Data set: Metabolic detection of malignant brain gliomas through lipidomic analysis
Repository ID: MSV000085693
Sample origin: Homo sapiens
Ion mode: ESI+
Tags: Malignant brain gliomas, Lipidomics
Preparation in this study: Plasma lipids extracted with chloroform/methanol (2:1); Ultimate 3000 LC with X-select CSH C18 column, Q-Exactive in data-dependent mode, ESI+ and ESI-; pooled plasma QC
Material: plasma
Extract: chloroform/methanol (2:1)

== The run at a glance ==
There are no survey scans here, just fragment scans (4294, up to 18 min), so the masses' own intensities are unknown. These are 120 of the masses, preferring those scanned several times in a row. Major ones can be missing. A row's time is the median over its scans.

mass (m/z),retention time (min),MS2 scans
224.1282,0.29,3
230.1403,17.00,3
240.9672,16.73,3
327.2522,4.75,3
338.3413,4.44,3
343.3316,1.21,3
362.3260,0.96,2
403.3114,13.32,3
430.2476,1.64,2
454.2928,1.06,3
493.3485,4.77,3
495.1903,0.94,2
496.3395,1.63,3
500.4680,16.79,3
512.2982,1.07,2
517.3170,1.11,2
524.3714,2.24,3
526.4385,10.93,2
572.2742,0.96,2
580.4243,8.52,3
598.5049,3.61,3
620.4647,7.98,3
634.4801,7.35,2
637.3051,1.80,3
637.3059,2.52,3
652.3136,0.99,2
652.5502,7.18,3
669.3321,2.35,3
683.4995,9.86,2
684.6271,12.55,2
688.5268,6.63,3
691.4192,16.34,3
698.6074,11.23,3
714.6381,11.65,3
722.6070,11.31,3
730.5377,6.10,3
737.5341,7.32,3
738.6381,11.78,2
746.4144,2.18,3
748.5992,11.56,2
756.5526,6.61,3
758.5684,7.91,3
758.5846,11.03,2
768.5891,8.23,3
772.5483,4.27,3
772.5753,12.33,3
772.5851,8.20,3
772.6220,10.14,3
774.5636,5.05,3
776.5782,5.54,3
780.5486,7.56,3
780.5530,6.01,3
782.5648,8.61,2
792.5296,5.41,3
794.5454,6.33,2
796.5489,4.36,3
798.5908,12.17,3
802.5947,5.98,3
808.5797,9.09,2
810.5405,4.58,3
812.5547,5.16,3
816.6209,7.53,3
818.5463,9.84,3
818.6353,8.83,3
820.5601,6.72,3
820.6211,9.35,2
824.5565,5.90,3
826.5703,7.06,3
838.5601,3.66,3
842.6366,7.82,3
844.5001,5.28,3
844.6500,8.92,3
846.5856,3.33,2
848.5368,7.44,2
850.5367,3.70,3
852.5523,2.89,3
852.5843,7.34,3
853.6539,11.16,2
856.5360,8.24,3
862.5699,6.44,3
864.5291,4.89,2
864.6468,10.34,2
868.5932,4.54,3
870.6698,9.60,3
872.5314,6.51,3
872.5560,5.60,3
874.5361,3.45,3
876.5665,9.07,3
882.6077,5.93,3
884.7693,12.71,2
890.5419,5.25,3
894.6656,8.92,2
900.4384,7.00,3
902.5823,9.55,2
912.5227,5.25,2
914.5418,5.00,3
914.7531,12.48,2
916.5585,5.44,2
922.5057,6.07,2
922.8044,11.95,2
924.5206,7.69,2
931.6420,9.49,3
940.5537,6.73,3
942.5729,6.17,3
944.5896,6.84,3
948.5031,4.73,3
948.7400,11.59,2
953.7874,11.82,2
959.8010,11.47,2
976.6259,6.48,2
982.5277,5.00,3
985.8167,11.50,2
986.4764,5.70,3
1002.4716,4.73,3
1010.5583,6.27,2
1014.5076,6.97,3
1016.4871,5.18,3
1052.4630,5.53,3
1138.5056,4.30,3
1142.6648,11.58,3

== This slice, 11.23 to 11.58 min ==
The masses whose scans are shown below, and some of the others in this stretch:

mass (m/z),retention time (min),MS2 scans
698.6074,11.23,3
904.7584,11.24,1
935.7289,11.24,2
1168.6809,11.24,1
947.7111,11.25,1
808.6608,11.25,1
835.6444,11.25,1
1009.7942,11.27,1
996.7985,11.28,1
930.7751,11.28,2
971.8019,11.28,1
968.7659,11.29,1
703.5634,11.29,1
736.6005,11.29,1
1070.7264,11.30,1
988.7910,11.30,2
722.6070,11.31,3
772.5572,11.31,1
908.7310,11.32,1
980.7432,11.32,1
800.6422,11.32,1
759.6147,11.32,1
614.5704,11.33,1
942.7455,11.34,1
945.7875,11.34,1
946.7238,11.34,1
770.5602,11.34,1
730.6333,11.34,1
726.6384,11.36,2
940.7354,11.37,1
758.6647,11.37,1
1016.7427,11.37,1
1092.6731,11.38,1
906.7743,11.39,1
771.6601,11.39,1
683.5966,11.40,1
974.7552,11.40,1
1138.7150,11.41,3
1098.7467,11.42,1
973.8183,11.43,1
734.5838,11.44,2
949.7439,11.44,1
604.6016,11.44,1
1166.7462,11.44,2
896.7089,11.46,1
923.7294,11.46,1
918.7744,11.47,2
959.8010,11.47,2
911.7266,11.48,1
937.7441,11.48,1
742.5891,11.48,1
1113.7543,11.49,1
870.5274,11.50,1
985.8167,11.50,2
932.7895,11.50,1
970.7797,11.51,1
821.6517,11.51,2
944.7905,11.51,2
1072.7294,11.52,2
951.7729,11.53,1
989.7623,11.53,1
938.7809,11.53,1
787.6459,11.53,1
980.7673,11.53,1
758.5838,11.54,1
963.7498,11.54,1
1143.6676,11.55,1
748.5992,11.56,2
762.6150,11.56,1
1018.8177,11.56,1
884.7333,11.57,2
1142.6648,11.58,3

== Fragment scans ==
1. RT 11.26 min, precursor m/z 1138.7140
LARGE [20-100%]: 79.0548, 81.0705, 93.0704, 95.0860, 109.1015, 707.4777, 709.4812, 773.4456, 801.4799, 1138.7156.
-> Low-mass fragments fit 109.1015 C8H13+, 95.0860 C7H11+, 93.0704 C7H9+, 81.0705 C6H9+, 79.0548 C6H7+. No confident formula. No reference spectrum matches.

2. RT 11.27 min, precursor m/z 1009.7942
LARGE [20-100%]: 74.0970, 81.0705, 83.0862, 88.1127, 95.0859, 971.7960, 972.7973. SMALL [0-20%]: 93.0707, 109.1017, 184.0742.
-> Low-mass fragments fit 109.1017 C8H13+, 95.0859 C7H11+, 93.0707 C7H9+, 88.1127 C5H14N+, 83.0862 C6H11+, 81.0705 C6H9+, 74.0970 C4H12N+. No confident formula. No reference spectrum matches.

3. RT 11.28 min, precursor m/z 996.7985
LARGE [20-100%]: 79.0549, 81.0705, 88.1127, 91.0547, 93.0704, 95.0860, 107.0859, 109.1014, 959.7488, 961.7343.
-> Low-mass fragments fit 109.1014 C8H13+, 107.0859 C8H11+, 95.0860 C7H11+, 93.0704 C7H9+, 91.0547 C7H7+, 88.1127 C5H14N+, 81.0705 C6H9+, 79.0549 C6H7+. No confident formula. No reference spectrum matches.

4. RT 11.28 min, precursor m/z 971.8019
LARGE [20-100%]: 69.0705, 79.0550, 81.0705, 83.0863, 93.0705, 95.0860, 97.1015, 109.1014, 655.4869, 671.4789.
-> Best ion formula, uncertain: C59H107N2O8+. Another ion of the same compound would help confirm this. Estimated probability 0.63.
Annotated peaks: 69.0705 C5H9+ | 79.0550 C6H7+ | 81.0705 C6H9+ | 83.0863 C6H11+ | 93.0705 C7H9+ | 95.0860 C7H11+ | 97.1015 C7H13+ | 109.1014 C8H13+ | 655.4869 C36H67N2O8+ | 671.4789 C40H65NO7+•

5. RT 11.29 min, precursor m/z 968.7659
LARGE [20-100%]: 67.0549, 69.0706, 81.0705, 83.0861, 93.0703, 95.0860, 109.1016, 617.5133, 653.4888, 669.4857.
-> Low-mass fragments fit 109.1016 C8H13+, 95.0860 C7H11+, 93.0703 C7H9+, 83.0861 C6H11+, 81.0705 C6H9+, 69.0706 C5H9+, 67.0549 C5H7+. No confident formula. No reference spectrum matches.

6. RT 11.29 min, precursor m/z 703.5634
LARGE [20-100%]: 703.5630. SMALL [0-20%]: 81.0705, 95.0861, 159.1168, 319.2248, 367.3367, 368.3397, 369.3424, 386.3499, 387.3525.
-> Likely formula C45H76O4 ([M+Na]+, ion C45H76NaO4+). Estimated probability 0.73. Class: Steroids and steroid derivatives. This scan alone may not settle the call.
Annotated peaks: 81.0705 C6H9+ | 95.0861 C7H11+ | 159.1168 C12H15+ | 319.2248 C18H32NaO3+ | 703.5630 precursor

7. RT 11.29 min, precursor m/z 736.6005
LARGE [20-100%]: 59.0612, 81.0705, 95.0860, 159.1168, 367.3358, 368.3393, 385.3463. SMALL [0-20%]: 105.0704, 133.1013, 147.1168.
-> Low-mass fragments fit 133.1013 C10H13+, 105.0704 C8H9+, 95.0860 C7H11+, 81.0705 C6H9+, 59.0612 C2H7N2+. No confident formula. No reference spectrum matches.

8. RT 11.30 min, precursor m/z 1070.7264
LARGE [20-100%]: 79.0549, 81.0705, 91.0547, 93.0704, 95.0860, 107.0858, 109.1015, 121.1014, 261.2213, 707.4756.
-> Low-mass fragments fit 121.1014 C9H13+, 109.1015 C8H13+, 107.0858 C8H11+, 95.0860 C7H11+, 93.0704 C7H9+, 91.0547 C7H7+, 81.0705 C6H9+, 79.0549 C6H7+. No confident formula. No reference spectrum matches.

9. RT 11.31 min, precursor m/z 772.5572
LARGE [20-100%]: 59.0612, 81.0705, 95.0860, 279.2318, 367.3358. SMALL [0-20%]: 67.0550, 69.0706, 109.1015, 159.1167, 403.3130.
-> Low-mass fragments fit 109.1015 C8H13+, 95.0860 C7H11+, 81.0705 C6H9+, 69.0706 C5H9+, 67.0550 C5H7+, 59.0612 C2H7N2+. No confident formula. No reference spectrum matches.

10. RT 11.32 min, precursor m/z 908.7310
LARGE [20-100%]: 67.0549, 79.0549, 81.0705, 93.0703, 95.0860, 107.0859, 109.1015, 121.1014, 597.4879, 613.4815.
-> Best ion formula, uncertain: C57H98NO7+.
Annotated peaks: 67.0549 C5H7+ | 79.0549 C6H7+ | 81.0705 C6H9+ | 93.0703 C7H9+ | 95.0860 C7H11+ | 107.0859 C8H11+ | 109.1015 C8H13+ | 121.1014 C9H13+ | 597.4879 C39H65O4+ | 613.4815 C39H65O5+

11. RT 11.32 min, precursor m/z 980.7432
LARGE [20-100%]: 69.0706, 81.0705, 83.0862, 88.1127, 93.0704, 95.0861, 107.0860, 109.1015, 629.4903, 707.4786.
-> Best ion formula, uncertain: C58H103NNaO9+. Another ion of the same compound would help confirm this. Estimated probability 0.61.
Annotated peaks: 69.0706 C5H9+ | 81.0705 C6H9+ | 83.0862 C6H11+ | 88.1127 C5H14N+ | 93.0704 C7H9+ | 95.0861 C7H11+ | 107.0860 C8H11+ | 109.1015 C8H13+ | 629.4903 C41H66NaO3+

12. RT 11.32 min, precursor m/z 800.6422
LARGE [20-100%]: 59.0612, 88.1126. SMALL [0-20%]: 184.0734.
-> Low-mass fragments fit 88.1126 C5H14N+, 59.0612 C2H7N2+. No confident formula. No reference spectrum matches.

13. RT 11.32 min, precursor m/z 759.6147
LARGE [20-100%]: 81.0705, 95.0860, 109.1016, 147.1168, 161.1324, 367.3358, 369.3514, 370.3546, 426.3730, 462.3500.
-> Low-mass fragments fit 109.1016 C8H13+, 95.0860 C7H11+, 81.0705 C6H9+. No confident formula. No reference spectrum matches.

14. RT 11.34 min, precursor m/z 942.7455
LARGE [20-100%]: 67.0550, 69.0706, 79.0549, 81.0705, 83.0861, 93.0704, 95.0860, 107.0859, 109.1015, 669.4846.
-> Low-mass fragments fit 109.1015 C8H13+, 107.0859 C8H11+, 95.0860 C7H11+, 93.0704 C7H9+, 83.0861 C6H11+, 81.0705 C6H9+, 79.0549 C6H7+, 69.0706 C5H9+, 67.0550 C5H7+. No confident formula. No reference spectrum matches.

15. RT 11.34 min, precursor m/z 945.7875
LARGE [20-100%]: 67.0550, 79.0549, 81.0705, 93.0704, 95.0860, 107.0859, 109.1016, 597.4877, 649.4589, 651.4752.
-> Best ion formula, uncertain: C57H105N2O8+. Another ion of the same compound would help confirm this. Estimated probability 0.84.
Annotated peaks: 67.0550 C5H7+ | 79.0549 C6H7+ | 81.0705 C6H9+ | 93.0704 C7H9+ | 95.0860 C7H11+ | 107.0859 C8H11+ | 109.1016 C8H13+ | 649.4589 C37H63NO8+• | 651.4752 C37H65NO8+•

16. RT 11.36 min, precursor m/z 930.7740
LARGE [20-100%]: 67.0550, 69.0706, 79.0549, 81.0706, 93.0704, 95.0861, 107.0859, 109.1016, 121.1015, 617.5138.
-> Composition C57H104NO8+; not identified further. Estimated probability 0.94. Class: Glycerolipids.
Annotated peaks: 67.0550 C5H7+ | 69.0706 C5H9+ | 79.0549 C6H7+ | 81.0706 C6H9+ | 93.0704 C7H9+ | 95.0861 C7H11+ | 107.0859 C8H11+ | 109.1016 C8H13+ | 121.1015 C9H13+ | 617.5138 C39H69O5+

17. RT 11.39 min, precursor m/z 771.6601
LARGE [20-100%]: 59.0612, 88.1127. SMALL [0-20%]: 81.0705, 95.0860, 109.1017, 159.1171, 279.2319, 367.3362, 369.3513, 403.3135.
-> Best ion formula, uncertain: C48H87N2O5+. Another ion of the same compound would help confirm this. Estimated probability 0.79.
Annotated peaks: 59.0612 C2H7N2+ | 81.0705 C6H9+ | 88.1127 C5H14N+ | 95.0860 C7H11+ | 109.1017 C8H13+ | 159.1171 C12H15+ | 279.2319 C18H31O2+ | 367.3362 C27H43+ | 403.3135 C28H39N2+

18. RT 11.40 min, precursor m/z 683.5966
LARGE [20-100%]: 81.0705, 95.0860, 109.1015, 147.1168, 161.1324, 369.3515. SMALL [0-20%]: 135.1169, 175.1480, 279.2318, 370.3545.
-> Best ion formula, uncertain: C45H79O4+. Estimated probability 0.80.
Annotated peaks: 81.0705 C6H9+ | 95.0860 C7H11+ | 109.1015 C8H13+ | 135.1169 C10H15+ | 147.1168 C11H15+ | 161.1324 C12H17+ | 175.1480 C13H19+ | 279.2318 C18H31O2+ | 369.3515 C27H45+

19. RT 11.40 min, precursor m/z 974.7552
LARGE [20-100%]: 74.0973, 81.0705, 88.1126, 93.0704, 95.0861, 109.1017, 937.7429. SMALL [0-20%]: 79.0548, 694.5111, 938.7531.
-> Likely formula C54H103NO13 ([M+H]+, ion C54H104NO13+). This scan alone may not settle the call. Estimated probability 0.82.
Annotated peaks: 74.0973 C4H12N+ | 79.0548 C6H7+ | 81.0705 C6H9+ | 88.1126 C5H14N+ | 93.0704 C7H9+ | 95.0861 C7H11+ | 109.1017 C8H13+ | 694.5111 C36H72NO11+

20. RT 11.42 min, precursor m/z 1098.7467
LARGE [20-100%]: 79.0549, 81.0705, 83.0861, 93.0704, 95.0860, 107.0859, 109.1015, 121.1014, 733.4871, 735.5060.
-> Low-mass fragments fit 121.1014 C9H13+, 109.1015 C8H13+, 107.0859 C8H11+, 95.0860 C7H11+, 93.0704 C7H9+, 83.0861 C6H11+, 81.0705 C6H9+, 79.0549 C6H7+. No confident formula. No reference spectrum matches.

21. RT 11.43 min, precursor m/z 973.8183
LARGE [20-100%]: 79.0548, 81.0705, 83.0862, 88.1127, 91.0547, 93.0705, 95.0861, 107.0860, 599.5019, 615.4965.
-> Best ion formula, uncertain: C59H109N2O8+. Another ion of the same compound would help confirm this. Estimated probability 0.56.
Annotated peaks: 79.0548 C6H7+ | 81.0705 C6H9+ | 83.0862 C6H11+ | 88.1127 C5H14N+ | 91.0547 C7H7+ | 93.0705 C7H9+ | 95.0861 C7H11+ | 107.0860 C8H11+

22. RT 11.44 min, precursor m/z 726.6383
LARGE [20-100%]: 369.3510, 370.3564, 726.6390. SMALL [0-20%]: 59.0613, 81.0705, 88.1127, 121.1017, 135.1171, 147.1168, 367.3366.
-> Composition C47H84NO4+; not identified further. Estimated probability 0.92. Class: Steroids and steroid derivatives.
Annotated peaks: 81.0705 C6H9+ | 121.1017 C9H13+ | 135.1171 C10H15+ | 147.1168 C11H15+ | 367.3366 C27H43+ | 369.3510 C27H45+ | 726.6390 precursor

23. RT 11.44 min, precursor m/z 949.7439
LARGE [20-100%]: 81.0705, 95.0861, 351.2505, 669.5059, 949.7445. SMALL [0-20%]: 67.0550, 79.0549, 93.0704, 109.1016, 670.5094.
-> Best ion formula, uncertain: C58H102NaO8+. Another ion of the same compound would help confirm this. Estimated probability 0.72.
Annotated peaks: 67.0550 C5H7+ | 79.0549 C6H7+ | 81.0705 C6H9+ | 93.0704 C7H9+ | 95.0861 C7H11+ | 109.1016 C8H13+ | 351.2505 C19H36NaO4+ | 669.5059 C40H70NaO6+ | 949.7445 precursor

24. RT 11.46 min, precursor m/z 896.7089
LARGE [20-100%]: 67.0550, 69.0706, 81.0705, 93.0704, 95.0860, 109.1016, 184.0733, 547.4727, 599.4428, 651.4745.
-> Low-mass fragments fit 109.1016 C8H13+, 95.0860 C7H11+, 93.0704 C7H9+, 81.0705 C6H9+, 69.0706 C5H9+, 67.0550 C5H7+. No confident formula. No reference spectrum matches.

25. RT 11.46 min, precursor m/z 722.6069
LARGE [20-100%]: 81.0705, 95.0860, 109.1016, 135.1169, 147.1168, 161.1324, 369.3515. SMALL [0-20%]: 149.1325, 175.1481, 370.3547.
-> Probably CE 20:4;O2, C47H76O4, as [M+NH4]+. Estimated probability 0.88.
Annotated peaks: 81.0705 C6H9+ | 95.0860 C7H11+ | 109.1016 C8H13+ | 135.1169 C10H15+ | 147.1168 C11H15+ | 149.1325 C11H17+ | 161.1324 C12H17+ | 175.1481 C13H19+ | 369.3515 C27H45+

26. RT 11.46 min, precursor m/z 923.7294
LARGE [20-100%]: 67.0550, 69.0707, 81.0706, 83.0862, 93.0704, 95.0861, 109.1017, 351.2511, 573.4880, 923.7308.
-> Best ion formula, uncertain: C56H100NaO8+.
Annotated peaks: 67.0550 C5H7+ | 69.0707 C5H9+ | 81.0706 C6H9+ | 83.0862 C6H11+ | 93.0704 C7H9+ | 95.0861 C7H11+ | 109.1017 C8H13+ | 351.2511 C19H36NaO4+ | 923.7308 precursor

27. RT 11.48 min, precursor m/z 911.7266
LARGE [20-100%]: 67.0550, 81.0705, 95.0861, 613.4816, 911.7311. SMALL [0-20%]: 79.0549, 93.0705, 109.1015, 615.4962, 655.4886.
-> Best ion formula, uncertain: C55H100NaO8+.
Annotated peaks: 67.0550 C5H7+ | 79.0549 C6H7+ | 81.0705 C6H9+ | 93.0705 C7H9+ | 95.0861 C7H11+ | 109.1015 C8H13+ | 655.4886 C39H68NaO6+ | 911.7311 precursor

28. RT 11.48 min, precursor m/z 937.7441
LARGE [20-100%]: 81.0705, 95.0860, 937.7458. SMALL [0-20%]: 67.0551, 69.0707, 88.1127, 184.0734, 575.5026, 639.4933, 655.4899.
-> Low-mass fragments fit 95.0860 C7H11+, 88.1127 C5H14N+, 81.0705 C6H9+, 69.0707 C5H9+, 67.0551 C5H7+. No confident formula. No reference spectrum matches.

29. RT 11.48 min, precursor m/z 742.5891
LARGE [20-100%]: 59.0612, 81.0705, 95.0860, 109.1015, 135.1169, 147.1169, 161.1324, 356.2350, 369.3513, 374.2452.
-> Low-mass fragments fit 147.1169 C11H15+, 135.1169 C10H15+, 109.1015 C8H13+, 95.0860 C7H11+, 81.0705 C6H9+, 59.0612 C2H7N2+. No confident formula. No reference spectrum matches.

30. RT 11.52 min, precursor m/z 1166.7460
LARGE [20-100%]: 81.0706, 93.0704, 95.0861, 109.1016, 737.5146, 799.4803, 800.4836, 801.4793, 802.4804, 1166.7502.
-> Low-mass fragments fit 109.1016 C8H13+, 95.0861 C7H11+, 93.0704 C7H9+, 81.0706 C6H9+. No confident formula. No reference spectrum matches.

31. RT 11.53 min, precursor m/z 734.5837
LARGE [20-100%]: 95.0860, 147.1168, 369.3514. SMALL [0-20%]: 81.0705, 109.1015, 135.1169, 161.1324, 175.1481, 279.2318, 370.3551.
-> Best ion formula, uncertain: C42H81NNaO7+. Another ion of the same compound would help confirm this. Estimated probability 0.54.
Annotated peaks: 81.0705 C6H9+ | 95.0860 C7H11+ | 109.1015 C8H13+ | 135.1169 C10H15+ | 147.1168 C11H15+ | 161.1324 C12H17+ | 175.1481 C13H19+

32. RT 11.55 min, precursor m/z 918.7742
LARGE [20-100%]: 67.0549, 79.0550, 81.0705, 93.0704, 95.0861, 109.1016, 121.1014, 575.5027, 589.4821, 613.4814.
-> Best ion formula, uncertain: C56H104NO8+.
Annotated peaks: 67.0549 C5H7+ | 79.0550 C6H7+ | 81.0705 C6H9+ | 93.0704 C7H9+ | 95.0861 C7H11+ | 109.1016 C8H13+ | 121.1014 C9H13+ | 575.5027 C37H67O4+ | 589.4821 C37H65O5+

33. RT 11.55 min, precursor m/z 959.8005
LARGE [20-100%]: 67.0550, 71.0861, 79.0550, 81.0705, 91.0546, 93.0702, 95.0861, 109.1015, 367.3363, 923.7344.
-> Best ion formula, uncertain: C58H107N2O8+. Another ion of the same compound would help confirm this. Estimated probability 0.83.
Annotated peaks: 67.0550 C5H7+ | 71.0861 C5H11+ | 79.0550 C6H7+ | 81.0705 C6H9+ | 91.0546 C7H7+ | 93.0702 C7H9+ | 95.0861 C7H11+ | 109.1015 C8H13+ | 367.3363 C27H43+

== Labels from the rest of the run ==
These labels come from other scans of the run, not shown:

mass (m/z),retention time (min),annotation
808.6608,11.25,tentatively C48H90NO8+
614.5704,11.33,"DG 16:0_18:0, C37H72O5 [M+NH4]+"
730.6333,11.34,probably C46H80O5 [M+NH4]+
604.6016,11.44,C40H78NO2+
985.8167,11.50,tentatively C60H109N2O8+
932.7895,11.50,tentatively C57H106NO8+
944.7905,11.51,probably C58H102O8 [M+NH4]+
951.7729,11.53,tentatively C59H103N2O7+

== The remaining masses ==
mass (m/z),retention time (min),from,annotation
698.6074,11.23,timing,probably [M+NH4]+ of the molecule that gives 703.5634 (C45H76O4)
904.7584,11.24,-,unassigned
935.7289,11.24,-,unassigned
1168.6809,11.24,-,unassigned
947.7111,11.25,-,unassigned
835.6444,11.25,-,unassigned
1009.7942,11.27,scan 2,unassigned
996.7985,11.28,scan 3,unassigned
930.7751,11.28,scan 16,C57H104NO8+
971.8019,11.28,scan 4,tentatively C59H107N2O8+
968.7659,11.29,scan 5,unassigned
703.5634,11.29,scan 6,probably C45H76O4 [M+Na]+
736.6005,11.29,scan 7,unassigned
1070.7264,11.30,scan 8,unassigned
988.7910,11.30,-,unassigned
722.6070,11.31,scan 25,"likely CE 20:4;O2, C47H76O4 [M+NH4]+"
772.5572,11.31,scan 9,unassigned
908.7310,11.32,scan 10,tentatively C57H98NO7+
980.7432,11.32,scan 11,tentatively C58H103NNaO9+
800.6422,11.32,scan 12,unassigned
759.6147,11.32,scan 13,unassigned
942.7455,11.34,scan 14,unassigned
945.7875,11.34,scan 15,tentatively C57H105N2O8+
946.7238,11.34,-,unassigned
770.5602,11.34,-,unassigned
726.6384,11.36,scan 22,C47H84NO4+
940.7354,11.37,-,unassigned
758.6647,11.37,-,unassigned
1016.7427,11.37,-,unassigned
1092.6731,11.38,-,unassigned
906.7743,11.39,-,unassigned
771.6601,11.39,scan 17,tentatively C48H87N2O5+
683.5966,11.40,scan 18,tentatively C45H79O4+
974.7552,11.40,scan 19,probably C54H103NO13 [M+H]+
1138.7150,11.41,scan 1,unassigned
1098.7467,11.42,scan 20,unassigned
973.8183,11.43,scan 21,tentatively C59H109N2O8+
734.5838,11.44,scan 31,tentatively C42H81NNaO7+
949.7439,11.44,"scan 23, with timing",probably [M+Na]+ of the molecule that gives 944.7905 (C58H102O8)
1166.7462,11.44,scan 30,unassigned
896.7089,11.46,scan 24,unassigned
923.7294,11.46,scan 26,tentatively C56H100NaO8+
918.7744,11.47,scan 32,tentatively C56H104NO8+
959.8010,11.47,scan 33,tentatively C58H107N2O8+
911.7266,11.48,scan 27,tentatively C55H100NaO8+
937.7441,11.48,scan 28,unassigned
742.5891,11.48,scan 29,unassigned
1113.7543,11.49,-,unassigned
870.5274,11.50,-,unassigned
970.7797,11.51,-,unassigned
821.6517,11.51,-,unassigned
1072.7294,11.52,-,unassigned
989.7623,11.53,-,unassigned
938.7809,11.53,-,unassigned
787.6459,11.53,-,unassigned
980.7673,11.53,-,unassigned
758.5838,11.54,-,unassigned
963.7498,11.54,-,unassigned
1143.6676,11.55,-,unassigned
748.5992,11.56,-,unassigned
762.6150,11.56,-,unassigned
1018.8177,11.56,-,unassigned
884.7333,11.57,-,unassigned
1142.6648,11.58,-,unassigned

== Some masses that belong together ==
- At 11.29 min, 2 masses probably come from one molecule, C45H76O4: 703.5634 [M+Na]+ and 698.6074 [M+NH4]+.
- At 11.51 min, 2 masses probably come from one molecule, C58H102O8: 944.7905 [M+NH4]+ and 949.7439 [M+Na]+.